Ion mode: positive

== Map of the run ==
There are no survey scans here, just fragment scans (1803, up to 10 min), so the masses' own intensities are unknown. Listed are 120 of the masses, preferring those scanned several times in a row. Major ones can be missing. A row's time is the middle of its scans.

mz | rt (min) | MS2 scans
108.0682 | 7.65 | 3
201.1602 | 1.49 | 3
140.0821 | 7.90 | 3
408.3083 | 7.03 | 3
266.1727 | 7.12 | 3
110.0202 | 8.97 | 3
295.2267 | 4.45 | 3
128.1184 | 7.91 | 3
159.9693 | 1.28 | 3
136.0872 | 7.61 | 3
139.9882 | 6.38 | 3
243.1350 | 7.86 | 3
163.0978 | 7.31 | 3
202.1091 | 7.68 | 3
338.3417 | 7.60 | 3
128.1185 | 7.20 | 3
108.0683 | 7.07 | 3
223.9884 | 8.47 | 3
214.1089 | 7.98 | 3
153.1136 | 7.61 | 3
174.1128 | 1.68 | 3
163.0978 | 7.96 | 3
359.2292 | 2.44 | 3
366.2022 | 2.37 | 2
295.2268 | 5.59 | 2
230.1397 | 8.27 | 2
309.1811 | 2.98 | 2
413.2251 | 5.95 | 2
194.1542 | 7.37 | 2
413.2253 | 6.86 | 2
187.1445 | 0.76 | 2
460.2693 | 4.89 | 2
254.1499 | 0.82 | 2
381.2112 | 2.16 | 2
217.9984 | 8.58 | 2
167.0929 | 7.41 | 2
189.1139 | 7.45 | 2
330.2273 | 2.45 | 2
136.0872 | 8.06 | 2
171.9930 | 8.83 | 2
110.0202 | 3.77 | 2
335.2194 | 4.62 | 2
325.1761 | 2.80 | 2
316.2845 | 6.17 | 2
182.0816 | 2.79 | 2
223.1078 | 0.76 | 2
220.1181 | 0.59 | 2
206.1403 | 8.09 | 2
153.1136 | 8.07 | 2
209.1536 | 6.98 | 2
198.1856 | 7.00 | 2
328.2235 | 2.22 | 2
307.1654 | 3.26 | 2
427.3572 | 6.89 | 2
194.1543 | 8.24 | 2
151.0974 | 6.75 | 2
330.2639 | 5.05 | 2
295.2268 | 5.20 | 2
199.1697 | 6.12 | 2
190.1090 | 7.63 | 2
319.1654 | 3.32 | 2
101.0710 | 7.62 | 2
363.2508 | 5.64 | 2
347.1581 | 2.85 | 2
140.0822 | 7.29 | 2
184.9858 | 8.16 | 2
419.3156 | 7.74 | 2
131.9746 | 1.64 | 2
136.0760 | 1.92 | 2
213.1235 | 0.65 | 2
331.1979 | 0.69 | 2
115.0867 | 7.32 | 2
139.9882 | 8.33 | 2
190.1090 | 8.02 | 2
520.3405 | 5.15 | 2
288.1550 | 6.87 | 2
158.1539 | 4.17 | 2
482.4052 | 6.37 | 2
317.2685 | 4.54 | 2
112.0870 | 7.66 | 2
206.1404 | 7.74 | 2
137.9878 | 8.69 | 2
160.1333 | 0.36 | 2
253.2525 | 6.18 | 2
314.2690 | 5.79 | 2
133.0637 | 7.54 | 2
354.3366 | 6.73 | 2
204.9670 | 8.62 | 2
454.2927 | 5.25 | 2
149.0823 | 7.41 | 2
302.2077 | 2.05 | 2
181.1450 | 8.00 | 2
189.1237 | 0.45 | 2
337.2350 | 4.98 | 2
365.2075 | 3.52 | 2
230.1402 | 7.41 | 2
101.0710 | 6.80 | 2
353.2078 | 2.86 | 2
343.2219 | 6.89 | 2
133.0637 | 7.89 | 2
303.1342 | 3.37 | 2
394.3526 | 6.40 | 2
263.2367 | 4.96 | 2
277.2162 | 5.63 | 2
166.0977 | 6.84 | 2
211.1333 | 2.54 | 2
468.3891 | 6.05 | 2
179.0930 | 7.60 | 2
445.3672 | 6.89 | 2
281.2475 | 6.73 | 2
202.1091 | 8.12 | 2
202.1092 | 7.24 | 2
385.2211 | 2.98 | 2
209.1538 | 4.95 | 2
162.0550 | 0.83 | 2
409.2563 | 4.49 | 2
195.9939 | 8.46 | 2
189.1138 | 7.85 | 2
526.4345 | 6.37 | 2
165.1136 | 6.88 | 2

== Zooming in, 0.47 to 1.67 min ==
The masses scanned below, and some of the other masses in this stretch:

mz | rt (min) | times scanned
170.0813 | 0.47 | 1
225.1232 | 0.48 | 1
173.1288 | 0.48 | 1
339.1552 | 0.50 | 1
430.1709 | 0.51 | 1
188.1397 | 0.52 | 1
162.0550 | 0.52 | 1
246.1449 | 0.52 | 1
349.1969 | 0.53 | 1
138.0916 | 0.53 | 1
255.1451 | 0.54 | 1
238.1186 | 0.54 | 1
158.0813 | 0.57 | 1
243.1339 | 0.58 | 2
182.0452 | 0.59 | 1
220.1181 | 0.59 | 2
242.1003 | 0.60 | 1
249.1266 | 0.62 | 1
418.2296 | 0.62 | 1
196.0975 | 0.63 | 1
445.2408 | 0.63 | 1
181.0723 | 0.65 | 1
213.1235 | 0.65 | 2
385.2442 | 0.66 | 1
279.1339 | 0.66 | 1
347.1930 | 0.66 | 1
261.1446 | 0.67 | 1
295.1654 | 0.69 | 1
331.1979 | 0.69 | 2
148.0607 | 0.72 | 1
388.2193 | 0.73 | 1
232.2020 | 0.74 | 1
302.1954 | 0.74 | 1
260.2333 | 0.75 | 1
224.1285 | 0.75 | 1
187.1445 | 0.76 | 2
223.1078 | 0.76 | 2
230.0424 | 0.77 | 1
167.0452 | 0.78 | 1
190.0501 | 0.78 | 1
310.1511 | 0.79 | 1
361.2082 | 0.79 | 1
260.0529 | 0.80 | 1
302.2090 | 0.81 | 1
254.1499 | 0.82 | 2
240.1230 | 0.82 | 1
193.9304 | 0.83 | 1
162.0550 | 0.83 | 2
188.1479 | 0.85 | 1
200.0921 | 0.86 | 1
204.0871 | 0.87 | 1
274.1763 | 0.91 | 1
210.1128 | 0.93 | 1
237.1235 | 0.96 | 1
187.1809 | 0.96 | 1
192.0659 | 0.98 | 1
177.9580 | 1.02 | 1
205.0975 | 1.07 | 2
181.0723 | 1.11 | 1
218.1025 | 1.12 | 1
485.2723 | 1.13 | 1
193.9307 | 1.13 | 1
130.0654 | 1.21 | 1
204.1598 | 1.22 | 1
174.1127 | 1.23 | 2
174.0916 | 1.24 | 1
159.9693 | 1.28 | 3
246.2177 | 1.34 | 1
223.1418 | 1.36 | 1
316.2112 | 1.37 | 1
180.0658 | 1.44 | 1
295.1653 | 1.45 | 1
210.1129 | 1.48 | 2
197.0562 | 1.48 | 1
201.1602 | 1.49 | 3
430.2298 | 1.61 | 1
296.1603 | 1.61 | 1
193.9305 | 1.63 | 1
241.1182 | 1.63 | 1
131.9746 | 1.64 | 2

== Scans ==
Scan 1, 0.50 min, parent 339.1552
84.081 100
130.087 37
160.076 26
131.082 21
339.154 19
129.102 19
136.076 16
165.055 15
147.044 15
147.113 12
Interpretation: Tentative composition C16H23N2O6+. Estimated probability 0.51.
Peaks:
  m/z 339.154 precursor
  m/z 165.055 C9H9O3+
  m/z 160.076 C10H10NO+
  m/z 147.113 C6H15N2O2+
  m/z 147.044 C9H7O2+
  m/z 136.076 C8H10NO+
  m/z 131.082 C5H11N2O2+
  m/z 130.087 C6H12NO2+
  m/z 129.102 C6H13N2O+
  m/z 84.081 C5H10N+

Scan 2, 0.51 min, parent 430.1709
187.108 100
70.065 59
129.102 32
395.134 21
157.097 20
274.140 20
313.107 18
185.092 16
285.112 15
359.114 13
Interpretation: Neutral losses: H2O + NH3 to 395.134. Fragments with one fitting formula: 157.097 C7H13N2O2+, 129.102 C6H13N2O+, 70.065 C4H8N+. Possible markers: 70.065 (proline immonium). No formula scored well. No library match.

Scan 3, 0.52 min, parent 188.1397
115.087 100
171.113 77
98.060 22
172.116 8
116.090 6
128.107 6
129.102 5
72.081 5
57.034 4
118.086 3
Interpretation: The ion is C8H18N3O2+. Estimated probability 0.92.
Peaks:
  m/z 171.113 C8H15N2O2+ loss of NH3
  m/z 129.102 C6H13N2O+ loss of C2H5NO
  m/z 128.107 C7H14NO+ loss of CH4N2O
  m/z 115.087 C5H11N2O+ loss of C3H7NO
  m/z 98.060 C5H8NO+ loss of C3H10N2O
  m/z 72.081 C4H10N+
  m/z 57.034 C3H5O+

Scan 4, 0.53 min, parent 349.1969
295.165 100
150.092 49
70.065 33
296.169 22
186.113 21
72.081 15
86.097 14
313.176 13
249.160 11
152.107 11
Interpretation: C15H29N2O7+; most likely C15H28N2O7 as [M+H]+. No structure assigned. Estimated probability 0.91. Likely class: Carboxylic acids and derivatives.
Peaks:
  m/z 313.176 C15H25N2O5+ loss of 2 H2O
  m/z 295.165 C15H23N2O4+ loss of 3 H2O
  m/z 249.160 C14H21N2O2+
  m/z 186.113 C9H16NO3+
  m/z 152.107 C9H14NO+
  m/z 150.092 C9H12NO+
  m/z 86.097 C5H12N+
  m/z 72.081 C4H10N+
  m/z 70.065 C4H8N+

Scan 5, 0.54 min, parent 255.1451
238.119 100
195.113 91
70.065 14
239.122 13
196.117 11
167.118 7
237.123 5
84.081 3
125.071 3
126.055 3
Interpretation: The ion is C11H19N4O3+. Estimated probability 0.96.
Peaks:
  m/z 238.119 C11H16N3O3+ loss of NH3
  m/z 195.113 C10H15N2O2+ loss of CH4N2O
  m/z 167.118 C9H15N2O+ loss of C2H4N2O2
  m/z 70.065 C4H8N+

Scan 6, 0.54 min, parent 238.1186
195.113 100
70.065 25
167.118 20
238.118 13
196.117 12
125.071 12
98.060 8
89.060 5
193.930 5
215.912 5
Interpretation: The ion is C11H16N3O3+. Estimated probability 0.91.
Peaks:
  m/z 238.118 precursor
  m/z 195.113 C10H15N2O2+ loss of HNCO
  m/z 167.118 C9H15N2O+ loss of C2HNO2
  m/z 125.071 C6H9N2O+
  m/z 98.060 C5H8NO+
  m/z 70.065 C4H8N+

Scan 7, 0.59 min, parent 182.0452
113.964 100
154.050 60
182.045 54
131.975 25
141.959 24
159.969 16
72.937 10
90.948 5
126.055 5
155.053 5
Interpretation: Tentative composition C8H8NO4+. Much of the strong signal is not assigned to this ion.

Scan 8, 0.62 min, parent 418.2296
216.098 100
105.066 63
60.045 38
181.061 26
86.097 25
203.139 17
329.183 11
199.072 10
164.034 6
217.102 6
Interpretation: C17H32N5O7+; most likely C17H31N5O7 as [M+H]+. No structure assigned. Estimated probability 0.95.
Possible structures for C17H31N5O7 [M+H]+ (probability):
  CC(C)CC(NC(=O)C(CCC(N)=O)NC(=O)C(N)CO)C(=O)NC(C)C(=O)O (in silico) 0.15
  not listed 0.85
Peaks:
  m/z 329.183 C14H25N4O5+ loss of C3H7NO2
  m/z 216.098 C8H14N3O4+
  m/z 203.139 C9H19N2O3+
  m/z 199.072 C8H11N2O4+
  m/z 181.061 C8H9N2O3+
  m/z 164.034 C8H6NO3+
  m/z 105.066 C3H9N2O2+
  m/z 86.097 C5H12N+
  m/z 60.045 C2H6NO+

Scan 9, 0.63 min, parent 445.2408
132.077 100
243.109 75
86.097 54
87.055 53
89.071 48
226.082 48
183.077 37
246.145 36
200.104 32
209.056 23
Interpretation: C18H33N6O7+; most likely C18H32N6O7 as [M+H]+. No structure assigned. Estimated probability 0.95.
Peaks:
  m/z 246.145 C10H20N3O4+
  m/z 243.109 C9H15N4O4+
  m/z 226.082 C9H12N3O4+
  m/z 209.056 C9H9N2O4+
  m/z 200.104 C8H14N3O3+
  m/z 183.077 C8H11N2O3+
  m/z 132.077 C4H10N3O2+
  m/z 89.071 C3H9N2O+
  m/z 87.055 C3H7N2O+
  m/z 86.097 C5H12N+

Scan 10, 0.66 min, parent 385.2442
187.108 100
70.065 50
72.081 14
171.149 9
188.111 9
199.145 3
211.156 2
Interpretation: C18H33N4O5+; most likely C18H32N4O5 as [M+H]+. No structure assigned. Estimated probability 0.99.
Possible structures for C18H32N4O5 [M+H]+ (probability):
  CC(NC(=O)C1CCCN1C(=O)C(NC(=O)C(N)C(C)C)C(C)C)C(=O)O (in silico) 0.21
  not listed 0.79
Peaks:
  m/z 187.108 C8H15N2O3+
  m/z 171.149 C9H19N2O+
  m/z 72.081 C4H10N+
  m/z 70.065 C4H8N+

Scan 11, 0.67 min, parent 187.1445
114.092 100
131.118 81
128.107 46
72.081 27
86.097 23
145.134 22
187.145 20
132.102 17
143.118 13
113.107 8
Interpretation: The ion is C9H19N2O2+. Estimated probability 1.00. Likely class: Carboxylic acids and derivatives.
Peaks:
  m/z 187.145 precursor
  m/z 145.134 C7H17N2O+ loss of C2H2O
  m/z 143.118 C7H15N2O+ loss of C2H4O
  m/z 132.102 C6H14NO2+ loss of C3H5N
  m/z 131.118 C6H15N2O+ loss of C3H4O
  m/z 128.107 C7H14NO+ loss of C2H5NO
  m/z 114.092 C6H12NO+ loss of C3H7NO
  m/z 113.107 C6H13N2+ loss of C3H6O2
  m/z 86.097 C5H12N+
  m/z 72.081 C4H10N+

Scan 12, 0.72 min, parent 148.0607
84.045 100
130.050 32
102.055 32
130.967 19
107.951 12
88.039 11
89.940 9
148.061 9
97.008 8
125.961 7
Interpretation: The ion is C5H10NO4+. Estimated probability 1.00. Likely class: Carboxylic acids and derivatives. Possibly formed in the source.
Peaks:
  m/z 148.061 precursor
  m/z 130.050 C5H8NO3+ loss of H2O
  m/z 102.055 C4H8NO2+ loss of CH2O2
  m/z 88.039 C3H6NO2+ loss of C2H4O2
  m/z 84.045 C4H6NO+ loss of CH2O2 + H2O

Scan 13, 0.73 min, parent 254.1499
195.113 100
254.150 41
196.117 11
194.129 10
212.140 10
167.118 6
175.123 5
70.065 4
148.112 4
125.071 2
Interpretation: The ion is C12H20N3O3+. Estimated probability 0.99. Likely class: Carboxylic acids and derivatives.
Peaks:
  m/z 254.150 precursor
  m/z 212.140 C10H18N3O2+ loss of C2H2O
  m/z 195.113 C10H15N2O2+ loss of C2H5NO
  m/z 194.129 C10H16N3O+ loss of C2H4O2
  m/z 175.123 C11H15N2+ loss of CH5NO3
  m/z 167.118 C9H15N2O+ loss of C3H5NO2
  m/z 70.065 C4H8N+

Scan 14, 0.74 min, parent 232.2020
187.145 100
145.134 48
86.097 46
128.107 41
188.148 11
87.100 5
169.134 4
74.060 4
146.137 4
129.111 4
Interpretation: C11H26N3O2+; most likely C11H22N2O2 as [M+NH4]+. No structure assigned. Estimated probability 0.90. Likely class: Carboxylic acids and derivatives.
Peaks:
  m/z 187.145 C9H19N2O2+ loss of C2H7N
  m/z 169.134 C9H17N2O+
  m/z 145.134 C7H17N2O+ loss of C4H9NO
  m/z 128.107 C7H14NO+
  m/z 86.097 C5H12N+

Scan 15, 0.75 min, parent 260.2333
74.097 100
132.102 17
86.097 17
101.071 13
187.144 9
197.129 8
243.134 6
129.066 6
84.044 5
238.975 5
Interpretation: Fragments with one fitting formula: 132.102 C6H14NO2+, 101.071 C4H9N2O+, 86.097 C5H12N+, 74.097 C4H12N+. Possible markers: 86.097 (leucine or isoleucine immonium). Ranked ion formulas (unconfirmed): C13H30N3O2+, score 0.35. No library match.

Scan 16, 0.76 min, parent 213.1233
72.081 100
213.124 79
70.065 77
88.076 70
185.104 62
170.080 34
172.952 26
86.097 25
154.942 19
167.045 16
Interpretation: The ion is C10H17N2O3+. Estimated probability 0.99.
Peaks:
  m/z 213.124 precursor
  m/z 88.076 C4H10NO+
  m/z 86.097 C5H12N+
  m/z 72.081 C4H10N+
  m/z 70.065 C4H8N+

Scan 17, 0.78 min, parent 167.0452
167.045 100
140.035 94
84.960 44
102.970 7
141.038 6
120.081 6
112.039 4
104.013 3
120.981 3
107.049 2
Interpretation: C7H7N2O3+; most likely C7H6N2O3 as [M+H]+. No structure assigned. Estimated probability 0.99. Likely class: Pyridines and derivatives.
Possible structures for C7H6N2O3 [M+H]+ (probability):
  6-carbamoylpyridine-2-carboxylic acid, NC(=O)c1cccc(C(=O)O)n1 0.12
  2-carbamoylpyridine-4-carboxylic acid, NC(=O)c1cc(C(=O)O)ccn1 0.08
  not listed 0.80
Peaks:
  m/z 167.045 precursor
  m/z 140.035 C6H6NO3+ loss of HCN

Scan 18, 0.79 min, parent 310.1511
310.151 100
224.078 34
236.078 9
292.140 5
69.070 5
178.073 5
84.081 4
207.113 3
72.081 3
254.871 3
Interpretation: Ion C13H20N5O4+; neutral C13H19N5O4, RDBE 7; structure open.
Peaks:
  m/z 310.151 precursor
  m/z 292.140 C13H18N5O3+ loss of H2O
  m/z 236.078 C9H10N5O3+ loss of C4H10O
  m/z 224.078 C8H10N5O3+ loss of C5H10O
  m/z 207.113 C11H15N2O2+
  m/z 178.073 C7H8N5O+
  m/z 84.081 C5H10N+
  m/z 72.081 C4H10N+
  m/z 69.070 C5H9+

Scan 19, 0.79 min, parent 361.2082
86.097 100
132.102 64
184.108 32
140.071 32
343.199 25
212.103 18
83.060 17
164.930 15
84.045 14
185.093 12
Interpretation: C15H29N4O6+; most likely C15H28N4O6 as [M+H]+. No structure assigned. Estimated probability 0.96.
Peaks:
  m/z 343.199 C15H27N4O5+ loss of H2O
  m/z 212.103 C9H14N3O3+
  m/z 185.093 C8H13N2O3+
  m/z 184.108 C8H14N3O2+
  m/z 140.071 C7H10NO2+
  m/z 132.102 C6H14NO2+
  m/z 86.097 C5H12N+
  m/z 84.045 C4H6NO+
  m/z 83.060 C4H7N2+

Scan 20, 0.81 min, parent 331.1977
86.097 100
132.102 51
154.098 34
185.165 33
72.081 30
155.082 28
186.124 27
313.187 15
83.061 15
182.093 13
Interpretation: C14H27N4O5+; most likely C14H26N4O5 as [M+H]+. No structure assigned. Estimated probability 0.97.
Peaks:
  m/z 313.187 C14H25N4O4+ loss of H2O
  m/z 186.124 C8H16N3O2+
  m/z 185.165 C10H21N2O+
  m/z 182.093 C8H12N3O2+
  m/z 155.082 C7H11N2O2+
  m/z 154.098 C7H12N3O+
  m/z 132.102 C6H14NO2+
  m/z 86.097 C5H12N+
  m/z 83.061 C4H7N2+
  m/z 72.081 C4H10N+

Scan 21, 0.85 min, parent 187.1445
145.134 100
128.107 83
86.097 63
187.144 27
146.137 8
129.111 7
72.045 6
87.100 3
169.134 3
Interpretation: C9H18N2O2, seen as [M+H]+. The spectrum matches N-(5-acetamidopentyl)acetamide, CC(=O)NCCCCCNC(C)=O (MSI level 2).
Peaks:
  m/z 187.144 precursor
  m/z 169.134 C9H17N2O+ loss of H2O
  m/z 145.134 C7H17N2O+ loss of C2H2O
  m/z 128.107 C7H14NO+ from *CCCCCNC(C)=O
  m/z 86.097 C5H12N+
  m/z 72.045 C3H6NO+

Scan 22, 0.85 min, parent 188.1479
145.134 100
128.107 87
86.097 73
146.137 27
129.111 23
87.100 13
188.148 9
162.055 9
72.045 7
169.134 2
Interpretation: [M+H]+ of C9H18N2O2, probably N-(5-acetamidopentyl)acetamide, CC(=O)NCCCCCNC(C)=O. Estimated probability 0.89. Likely class: Carboxylic acids and derivatives. What was isolated is the M+1 isotope of that ion.

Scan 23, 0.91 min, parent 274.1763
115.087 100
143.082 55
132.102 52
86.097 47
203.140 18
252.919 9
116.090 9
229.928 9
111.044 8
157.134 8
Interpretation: C12H24N3O4+; most likely C12H23N3O4 as [M+H]+. No structure assigned. Estimated probability 0.98.
Possible structures for C12H23N3O4 [M+H]+ (probability):
  Ala-Ala-Leu, CC(C)CC(NC(=O)C(C)NC(=O)C(C)N)C(=O)O 0.19
  Ala-Ala-Ile, CCC(C)C(NC(=O)C(C)NC(=O)C(C)N)C(=O)O 0.14
  not listed 0.67
Peaks:
  m/z 203.140 C9H19N2O3+ loss of C3H5NO
  m/z 157.134 C8H17N2O+
  m/z 143.082 C6H11N2O2+
  m/z 132.102 C6H14NO2+
  m/z 115.087 C5H11N2O+
  m/z 111.044 C6H7O2+
  m/z 86.097 C5H12N+

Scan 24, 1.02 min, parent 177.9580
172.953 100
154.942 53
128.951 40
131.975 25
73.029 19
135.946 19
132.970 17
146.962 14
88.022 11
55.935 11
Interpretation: Likely inorganic or metal-containing ion. Estimated probability 0.80.

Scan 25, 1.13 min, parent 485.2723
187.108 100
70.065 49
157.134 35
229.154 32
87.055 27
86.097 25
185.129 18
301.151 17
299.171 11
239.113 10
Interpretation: Tentative composition C21H37N6O7+. The call may need more than this one scan. Estimated probability 0.62.
Peaks:
  m/z 301.151 C12H21N4O5+
  m/z 299.171 C13H23N4O4+
  m/z 229.154 C11H21N2O3+
  m/z 187.108 C8H15N2O3+
  m/z 185.129 C9H17N2O2+
  m/z 157.134 C8H17N2O+
  m/z 87.055 C3H7N2O+
  m/z 86.097 C5H12N+
  m/z 70.065 C4H8N+

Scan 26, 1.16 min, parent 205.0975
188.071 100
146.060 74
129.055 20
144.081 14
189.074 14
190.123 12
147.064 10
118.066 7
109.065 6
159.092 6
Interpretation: Level 3: C11H12N2O2 | [M+H]+ | Tryptophan or isomer | NC(Cc1c[nH]c2ccccc12)C(=O)O Ambiguous: O=C(O)CNCc1c[nH]c2ccccc12 fits too.
Peaks:
  m/z 188.071 C11H10NO2+ loss of NH3
  m/z 159.092 C10H11N2+ loss of CH2O2
  m/z 146.060 C9H8NO+ loss of C2H5NO
  m/z 144.081 C10H10N+ loss of CH3NO2
  m/z 118.066 C8H8N+ loss of C3H5NO2

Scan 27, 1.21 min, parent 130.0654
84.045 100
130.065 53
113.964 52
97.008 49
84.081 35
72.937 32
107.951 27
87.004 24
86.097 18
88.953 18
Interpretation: Tentative composition C9H8N+. This ion alone may not settle the call. Much of the strong signal is not assigned to this ion.

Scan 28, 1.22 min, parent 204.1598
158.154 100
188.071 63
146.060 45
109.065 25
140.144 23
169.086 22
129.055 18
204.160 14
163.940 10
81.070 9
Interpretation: C10H22NO3+; most likely C10H21NO3 as [M+H]+. No structure assigned.

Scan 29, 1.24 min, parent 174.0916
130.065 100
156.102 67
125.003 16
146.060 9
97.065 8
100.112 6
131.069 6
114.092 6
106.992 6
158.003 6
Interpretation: C11H12NO+; most likely C11H11NO as [M+H]+. No structure assigned. Estimated probability 0.84. Likely class: Indoles and derivatives.
Possible structures for C11H11NO [M+H]+ (probability):
  3-(1H-indol-3-yl)propanal, O=CCCc1c[nH]c2ccccc12 0.35
  not listed 0.65
Peaks:
  m/z 146.060 C9H8NO+ loss of C2H4
  m/z 130.065 C9H8N+ loss of C2H4O
  m/z 97.065 C6H9O+ loss of C5H3N

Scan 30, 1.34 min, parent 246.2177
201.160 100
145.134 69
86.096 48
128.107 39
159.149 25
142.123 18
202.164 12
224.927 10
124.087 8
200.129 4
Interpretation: The ion is C12H28N3O2+. Estimated probability 1.00. Likely class: Carboxylic acids and derivatives.
Peaks:
  m/z 201.160 C10H21N2O2+ loss of C2H7N
  m/z 159.149 C8H19N2O+ loss of C4H9NO
  m/z 145.134 C7H17N2O+
  m/z 142.123 C8H16NO+
  m/z 128.107 C7H14NO+
  m/z 124.087 C6H10N3+
  m/z 86.096 C5H12N+

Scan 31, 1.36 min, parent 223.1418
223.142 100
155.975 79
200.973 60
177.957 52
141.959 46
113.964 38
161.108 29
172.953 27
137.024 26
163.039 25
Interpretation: The ion is C10H20N2NaO2+. This ion alone may not settle the call. Much of the strong signal is not assigned to this ion.

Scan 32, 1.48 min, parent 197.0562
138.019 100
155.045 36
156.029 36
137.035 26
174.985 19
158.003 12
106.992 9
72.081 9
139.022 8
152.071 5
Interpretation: Neutral losses: C2H2O to 155.045, C2H4O2 to 137.035. Fragments with one fitting formula: 156.029 C6H6NO4+, 155.045 C6H7N2O3+. Ranked ion formulas (unconfirmed): C8H9N2O4+, score 0.34. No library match.

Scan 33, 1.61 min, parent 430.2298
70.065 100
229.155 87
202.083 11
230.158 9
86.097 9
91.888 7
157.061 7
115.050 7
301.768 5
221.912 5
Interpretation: C18H32N5O7+; most likely C18H31N5O7 as [M+H]+. No structure assigned. Estimated probability 0.95.
Peaks:
  m/z 229.155 C11H21N2O3+
  m/z 202.083 C7H12N3O4+
  m/z 157.061 C6H9N2O3+
  m/z 115.050 C4H7N2O2+
  m/z 86.097 C5H12N+
  m/z 70.065 C4H8N+

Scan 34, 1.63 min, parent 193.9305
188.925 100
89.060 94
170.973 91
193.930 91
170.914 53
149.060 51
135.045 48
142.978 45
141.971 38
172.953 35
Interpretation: Likely inorganic or metal-containing ion. Estimated probability 0.80.

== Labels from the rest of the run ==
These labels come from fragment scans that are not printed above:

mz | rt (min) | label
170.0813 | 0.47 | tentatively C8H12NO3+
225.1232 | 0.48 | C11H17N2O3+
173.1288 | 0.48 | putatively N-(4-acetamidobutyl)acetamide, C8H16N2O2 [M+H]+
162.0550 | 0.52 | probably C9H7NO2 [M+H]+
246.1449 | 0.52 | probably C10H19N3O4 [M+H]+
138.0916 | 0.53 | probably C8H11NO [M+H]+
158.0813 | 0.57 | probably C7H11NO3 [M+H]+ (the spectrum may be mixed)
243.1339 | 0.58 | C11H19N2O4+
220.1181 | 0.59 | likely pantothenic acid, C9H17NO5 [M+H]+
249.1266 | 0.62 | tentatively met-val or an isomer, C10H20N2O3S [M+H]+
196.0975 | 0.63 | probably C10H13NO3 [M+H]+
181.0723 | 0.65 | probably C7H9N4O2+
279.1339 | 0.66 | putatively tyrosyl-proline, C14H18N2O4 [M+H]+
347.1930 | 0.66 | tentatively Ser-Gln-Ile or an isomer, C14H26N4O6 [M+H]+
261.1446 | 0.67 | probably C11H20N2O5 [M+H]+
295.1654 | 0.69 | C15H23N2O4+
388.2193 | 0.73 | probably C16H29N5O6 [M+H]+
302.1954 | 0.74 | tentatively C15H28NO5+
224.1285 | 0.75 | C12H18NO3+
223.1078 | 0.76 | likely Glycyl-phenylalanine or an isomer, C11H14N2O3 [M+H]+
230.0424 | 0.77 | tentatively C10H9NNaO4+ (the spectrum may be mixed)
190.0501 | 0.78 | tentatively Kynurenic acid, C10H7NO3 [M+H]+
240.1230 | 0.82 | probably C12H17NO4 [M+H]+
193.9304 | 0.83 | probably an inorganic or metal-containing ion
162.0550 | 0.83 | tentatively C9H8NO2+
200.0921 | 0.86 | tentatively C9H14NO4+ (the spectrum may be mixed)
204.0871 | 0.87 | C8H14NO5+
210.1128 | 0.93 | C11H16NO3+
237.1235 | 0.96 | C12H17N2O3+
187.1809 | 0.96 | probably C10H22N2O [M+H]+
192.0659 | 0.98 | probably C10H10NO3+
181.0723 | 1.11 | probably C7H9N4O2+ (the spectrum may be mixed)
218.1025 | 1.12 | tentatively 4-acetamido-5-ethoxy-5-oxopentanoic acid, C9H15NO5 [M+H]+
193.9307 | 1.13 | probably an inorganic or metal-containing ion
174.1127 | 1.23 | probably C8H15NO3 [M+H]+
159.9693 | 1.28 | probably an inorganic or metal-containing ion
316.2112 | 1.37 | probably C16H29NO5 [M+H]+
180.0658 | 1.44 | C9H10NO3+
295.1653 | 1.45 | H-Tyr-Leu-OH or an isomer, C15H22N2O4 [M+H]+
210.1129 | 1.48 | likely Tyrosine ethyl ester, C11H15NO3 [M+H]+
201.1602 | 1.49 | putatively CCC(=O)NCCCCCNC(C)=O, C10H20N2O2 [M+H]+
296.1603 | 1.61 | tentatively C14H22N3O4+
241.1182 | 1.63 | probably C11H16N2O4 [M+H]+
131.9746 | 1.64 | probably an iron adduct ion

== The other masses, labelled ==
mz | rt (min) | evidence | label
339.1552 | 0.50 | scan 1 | tentatively C16H23N2O6+
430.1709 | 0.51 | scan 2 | unlabelled
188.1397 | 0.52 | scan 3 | C8H18N3O2+
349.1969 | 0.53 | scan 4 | probably C15H28N2O7 [M+H]+
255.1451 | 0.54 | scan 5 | C11H19N4O3+
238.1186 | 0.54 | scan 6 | C11H16N3O3+
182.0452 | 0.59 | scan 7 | tentatively C8H8NO4+ (the spectrum may be mixed)
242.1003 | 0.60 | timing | probably [M+Na]+ of the molecule that gives 220.1181 (likely pantothenic acid)
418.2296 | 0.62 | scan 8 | probably C17H31N5O7 [M+H]+
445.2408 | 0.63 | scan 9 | probably C18H32N6O7 [M+H]+
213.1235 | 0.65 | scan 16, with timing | probably [M+NH4]+ of the molecule that gives 196.0975 (C10H13NO3)
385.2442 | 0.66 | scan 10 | probably C18H32N4O5 [M+H]+
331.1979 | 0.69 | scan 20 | probably C14H26N4O5 [M+H]+
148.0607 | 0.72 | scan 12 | C5H10NO4+
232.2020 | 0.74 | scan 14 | probably C11H22N2O2 [M+NH4]+
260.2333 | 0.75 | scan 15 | unlabelled
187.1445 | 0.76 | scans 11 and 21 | putatively N-(5-acetamidopentyl)acetamide, C9H18N2O2 [M+H]+
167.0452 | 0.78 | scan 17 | probably C7H6N2O3 [M+H]+
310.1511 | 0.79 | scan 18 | C13H20N5O4+
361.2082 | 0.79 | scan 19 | probably C15H28N4O6 [M+H]+
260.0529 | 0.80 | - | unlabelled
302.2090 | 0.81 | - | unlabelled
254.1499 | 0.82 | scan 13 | C12H20N3O3+
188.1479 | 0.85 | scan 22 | perhaps an isotope peak of C9H19N2O2+
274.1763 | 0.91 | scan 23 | probably C12H23N3O4 [M+H]+
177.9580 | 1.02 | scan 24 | probably an inorganic or metal-containing ion
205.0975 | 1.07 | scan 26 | tentatively Tryptophan or an isomer, C11H12N2O2 [M+H]+
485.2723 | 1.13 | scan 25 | tentatively C21H37N6O7+
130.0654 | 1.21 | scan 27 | tentatively C9H8N+ (the spectrum may be mixed)
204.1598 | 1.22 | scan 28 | probably C10H21NO3 [M+H]+
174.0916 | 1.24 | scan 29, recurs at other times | probably C11H11NO [M+H]+ (perhaps background, or a peak's tail)
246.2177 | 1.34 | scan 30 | C12H28N3O2+
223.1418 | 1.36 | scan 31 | probably C10H20N2NaO2+ (the spectrum may be mixed)
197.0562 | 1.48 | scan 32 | unlabelled
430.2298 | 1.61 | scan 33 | probably C18H31N5O7 [M+H]+
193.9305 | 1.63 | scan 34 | probably an inorganic or metal-containing ion

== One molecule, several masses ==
- At 0.59 min, 2 masses probably come from one molecule, likely pantothenic acid (C9H17NO5): 220.1181 [M+H]+ and 242.1003 [M+Na]+.
- At 0.63 min, 2 masses probably come from one molecule, C10H13NO3: 196.0975 [M+H]+ and 213.1235 [M+NH4]+.